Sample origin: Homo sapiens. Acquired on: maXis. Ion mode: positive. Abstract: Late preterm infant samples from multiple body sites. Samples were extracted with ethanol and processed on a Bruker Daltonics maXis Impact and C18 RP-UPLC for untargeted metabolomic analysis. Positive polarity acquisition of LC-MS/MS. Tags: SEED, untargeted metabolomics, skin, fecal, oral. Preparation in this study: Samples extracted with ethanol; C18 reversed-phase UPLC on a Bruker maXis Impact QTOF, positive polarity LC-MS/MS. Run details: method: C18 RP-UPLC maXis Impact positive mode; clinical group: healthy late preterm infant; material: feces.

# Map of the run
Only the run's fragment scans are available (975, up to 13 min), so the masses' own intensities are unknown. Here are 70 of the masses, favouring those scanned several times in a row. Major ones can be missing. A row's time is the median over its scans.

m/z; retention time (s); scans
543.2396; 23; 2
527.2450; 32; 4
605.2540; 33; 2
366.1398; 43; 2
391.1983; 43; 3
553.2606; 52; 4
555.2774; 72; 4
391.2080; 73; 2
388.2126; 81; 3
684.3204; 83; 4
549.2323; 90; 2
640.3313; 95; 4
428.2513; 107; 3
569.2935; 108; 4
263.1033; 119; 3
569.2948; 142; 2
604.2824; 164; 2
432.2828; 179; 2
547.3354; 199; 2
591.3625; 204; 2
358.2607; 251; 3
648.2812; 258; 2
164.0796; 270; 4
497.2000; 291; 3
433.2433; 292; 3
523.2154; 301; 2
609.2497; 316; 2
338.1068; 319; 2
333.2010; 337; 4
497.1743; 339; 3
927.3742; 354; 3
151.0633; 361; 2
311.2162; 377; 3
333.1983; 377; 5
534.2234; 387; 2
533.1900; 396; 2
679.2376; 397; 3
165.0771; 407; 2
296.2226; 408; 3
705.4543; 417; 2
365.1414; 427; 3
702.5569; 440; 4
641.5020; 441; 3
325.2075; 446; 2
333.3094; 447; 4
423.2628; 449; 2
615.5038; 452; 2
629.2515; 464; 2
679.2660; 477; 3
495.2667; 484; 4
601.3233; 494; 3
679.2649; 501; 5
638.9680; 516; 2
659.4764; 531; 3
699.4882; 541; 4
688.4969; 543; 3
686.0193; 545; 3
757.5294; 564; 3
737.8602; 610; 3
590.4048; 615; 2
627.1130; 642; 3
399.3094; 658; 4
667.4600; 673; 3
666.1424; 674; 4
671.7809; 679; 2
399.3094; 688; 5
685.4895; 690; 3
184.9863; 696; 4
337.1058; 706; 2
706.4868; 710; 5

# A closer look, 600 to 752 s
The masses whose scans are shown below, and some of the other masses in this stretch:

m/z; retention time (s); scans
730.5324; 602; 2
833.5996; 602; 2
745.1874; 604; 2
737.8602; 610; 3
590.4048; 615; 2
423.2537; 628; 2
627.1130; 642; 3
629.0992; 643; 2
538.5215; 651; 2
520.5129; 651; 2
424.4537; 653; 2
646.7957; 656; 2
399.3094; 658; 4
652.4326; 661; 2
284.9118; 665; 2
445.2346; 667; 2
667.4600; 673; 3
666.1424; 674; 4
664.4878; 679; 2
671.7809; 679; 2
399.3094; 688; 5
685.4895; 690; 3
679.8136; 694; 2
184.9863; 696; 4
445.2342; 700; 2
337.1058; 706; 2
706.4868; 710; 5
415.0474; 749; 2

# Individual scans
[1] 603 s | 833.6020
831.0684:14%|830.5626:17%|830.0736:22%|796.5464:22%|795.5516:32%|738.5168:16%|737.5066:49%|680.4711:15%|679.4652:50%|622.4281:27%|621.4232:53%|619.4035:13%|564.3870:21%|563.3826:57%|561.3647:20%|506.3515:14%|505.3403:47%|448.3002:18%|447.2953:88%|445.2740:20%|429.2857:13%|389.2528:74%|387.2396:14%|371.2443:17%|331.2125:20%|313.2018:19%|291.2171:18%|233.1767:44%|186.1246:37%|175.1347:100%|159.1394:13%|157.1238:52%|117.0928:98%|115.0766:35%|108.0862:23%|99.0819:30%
Fragments with one fitting formula: 117.0928 C6H13O2+.

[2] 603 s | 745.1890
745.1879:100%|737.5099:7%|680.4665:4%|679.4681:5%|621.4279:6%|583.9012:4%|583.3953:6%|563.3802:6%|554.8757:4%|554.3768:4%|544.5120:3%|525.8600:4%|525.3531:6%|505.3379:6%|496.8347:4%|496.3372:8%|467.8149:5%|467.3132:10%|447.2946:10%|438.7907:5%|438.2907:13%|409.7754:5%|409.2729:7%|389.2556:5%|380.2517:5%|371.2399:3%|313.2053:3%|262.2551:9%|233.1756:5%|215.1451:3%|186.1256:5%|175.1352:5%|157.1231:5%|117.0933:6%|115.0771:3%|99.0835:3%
Fragments with one fitting formula: 115.0771 C6H11O2+.

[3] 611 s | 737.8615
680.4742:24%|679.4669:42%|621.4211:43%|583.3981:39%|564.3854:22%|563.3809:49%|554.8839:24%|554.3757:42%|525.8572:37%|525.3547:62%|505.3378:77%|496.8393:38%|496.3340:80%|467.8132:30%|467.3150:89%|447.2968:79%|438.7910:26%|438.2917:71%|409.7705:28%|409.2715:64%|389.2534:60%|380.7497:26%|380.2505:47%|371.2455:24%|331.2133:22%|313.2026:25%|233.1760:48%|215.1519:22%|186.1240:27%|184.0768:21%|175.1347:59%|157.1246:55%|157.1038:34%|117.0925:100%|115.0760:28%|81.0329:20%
Fragments with one fitting formula: 157.1246 C9H17O2+.

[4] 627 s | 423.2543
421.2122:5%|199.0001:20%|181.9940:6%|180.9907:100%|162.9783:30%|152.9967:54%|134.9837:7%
C20H40O7P+; most likely C20H39O7P as [M+H]+. No structure assigned. This scan alone may not settle the call. (p = 0.80).
Ranked candidates for C20H39O7P [M+H]+:
26% dibutyl 2-dibutoxyphosphorylbutanedioate, CCCCOC(=O)CC(C(=O)OCCCC)P(=O)(OCCCC)OCCCC
10% (1,4-dioctoxy-1,4-dioxobutan-2-yl)phosphonic acid, CCCCCCCCOC(=O)CC(C(=O)OCCCCCCCC)P(=O)(O)O
64% none of these
Peaks:
134.9837 = C3H4O4P+
152.9967 = C3H6O5P+
180.9907 = C4H6O6P+
199.0001 = C4H8O7P+

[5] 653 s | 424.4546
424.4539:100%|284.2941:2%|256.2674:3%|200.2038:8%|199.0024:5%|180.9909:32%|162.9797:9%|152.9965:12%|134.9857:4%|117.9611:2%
Ion formula C28H58NO+; adduct and structure open. This scan alone may not settle the call.

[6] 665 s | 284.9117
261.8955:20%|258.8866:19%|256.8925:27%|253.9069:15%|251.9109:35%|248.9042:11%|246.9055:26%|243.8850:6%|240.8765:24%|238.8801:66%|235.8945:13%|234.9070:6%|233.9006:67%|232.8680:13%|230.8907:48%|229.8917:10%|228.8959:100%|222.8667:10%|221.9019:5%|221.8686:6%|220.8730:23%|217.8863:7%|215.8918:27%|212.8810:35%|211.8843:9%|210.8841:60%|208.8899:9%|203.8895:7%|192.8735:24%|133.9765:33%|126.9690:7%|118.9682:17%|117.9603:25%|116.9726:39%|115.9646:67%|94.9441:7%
Likely inorganic or metal-containing ion. (p = 0.80)

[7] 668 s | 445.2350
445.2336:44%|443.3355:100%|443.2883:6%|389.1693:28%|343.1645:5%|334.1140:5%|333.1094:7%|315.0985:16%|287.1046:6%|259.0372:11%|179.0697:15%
Best ion formula, uncertain: C20H39NaO7P+.

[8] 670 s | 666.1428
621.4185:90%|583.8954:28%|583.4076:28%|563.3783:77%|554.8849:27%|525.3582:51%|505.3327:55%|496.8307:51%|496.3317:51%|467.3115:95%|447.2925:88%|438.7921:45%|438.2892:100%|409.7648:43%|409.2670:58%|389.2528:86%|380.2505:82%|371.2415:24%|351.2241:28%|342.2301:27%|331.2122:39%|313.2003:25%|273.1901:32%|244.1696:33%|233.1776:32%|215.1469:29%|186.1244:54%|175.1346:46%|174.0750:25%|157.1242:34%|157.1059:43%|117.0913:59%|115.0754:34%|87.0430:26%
Fragments with one fitting formula: 157.1242 C9H17O2+, 87.0430 C4H7O2+.

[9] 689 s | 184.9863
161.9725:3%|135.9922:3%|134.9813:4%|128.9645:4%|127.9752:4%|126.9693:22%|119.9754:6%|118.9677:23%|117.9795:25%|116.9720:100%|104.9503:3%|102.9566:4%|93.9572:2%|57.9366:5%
Likely inorganic or metal-containing ion. (p = 0.80)

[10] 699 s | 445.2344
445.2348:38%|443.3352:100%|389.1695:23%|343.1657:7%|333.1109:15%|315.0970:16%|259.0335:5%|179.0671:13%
Best ion formula, uncertain: C20H39NaO7P+.

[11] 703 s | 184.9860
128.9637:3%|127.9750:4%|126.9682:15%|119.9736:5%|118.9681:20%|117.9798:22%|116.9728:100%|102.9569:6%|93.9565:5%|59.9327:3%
Likely inorganic or metal-containing ion. (p = 0.80)

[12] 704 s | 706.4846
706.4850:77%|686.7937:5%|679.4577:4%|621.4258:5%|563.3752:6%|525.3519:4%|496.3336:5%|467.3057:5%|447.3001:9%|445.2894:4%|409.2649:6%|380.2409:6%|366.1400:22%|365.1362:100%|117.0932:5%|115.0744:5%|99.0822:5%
Fragments with one fitting formula: 99.0822 C6H11O+. Ranked ion formulas (unconfirmed): C40H69NO7P+, score 0.21.

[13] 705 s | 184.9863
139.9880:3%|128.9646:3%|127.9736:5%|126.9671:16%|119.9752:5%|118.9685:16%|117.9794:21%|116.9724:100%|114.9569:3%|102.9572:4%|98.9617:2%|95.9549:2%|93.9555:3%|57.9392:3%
Likely inorganic or metal-containing ion. (p = 0.80)

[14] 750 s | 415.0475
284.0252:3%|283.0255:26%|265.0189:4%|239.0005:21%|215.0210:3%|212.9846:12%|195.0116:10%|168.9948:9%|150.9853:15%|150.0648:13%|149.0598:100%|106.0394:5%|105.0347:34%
Ranked ion formulas (unconfirmed): C18H16NaO8S+, score 0.17.

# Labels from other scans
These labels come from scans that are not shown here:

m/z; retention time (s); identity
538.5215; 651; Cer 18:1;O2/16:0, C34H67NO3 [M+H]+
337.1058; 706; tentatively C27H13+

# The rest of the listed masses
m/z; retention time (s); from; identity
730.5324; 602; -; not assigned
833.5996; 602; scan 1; not assigned
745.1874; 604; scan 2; not assigned
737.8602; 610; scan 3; not assigned
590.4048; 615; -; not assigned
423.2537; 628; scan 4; probably C20H39O7P [M+H]+
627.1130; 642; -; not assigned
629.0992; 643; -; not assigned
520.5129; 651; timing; probably [M+H-H2O]+ of the molecule that gives 538.5215 (Cer 18:1;O2/16:0)
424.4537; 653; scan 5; probably C28H58NO+
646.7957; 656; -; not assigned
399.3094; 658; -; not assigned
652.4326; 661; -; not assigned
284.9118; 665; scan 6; probably an inorganic or metal-containing ion
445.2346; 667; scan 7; tentatively C20H39NaO7P+
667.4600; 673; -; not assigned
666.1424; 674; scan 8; not assigned
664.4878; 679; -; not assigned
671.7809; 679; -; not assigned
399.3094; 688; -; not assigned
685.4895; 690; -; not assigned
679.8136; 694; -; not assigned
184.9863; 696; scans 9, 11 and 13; probably an inorganic or metal-containing ion
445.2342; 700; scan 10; tentatively C20H39NaO7P+
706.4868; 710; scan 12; not assigned
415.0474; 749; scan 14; not assigned

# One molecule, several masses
- At 651 s, 2 masses probably come from one molecule, Cer 18:1;O2/16:0 (C34H67NO3): 538.5215 [M+H]+ and 520.5129 [M+H-H2O]+.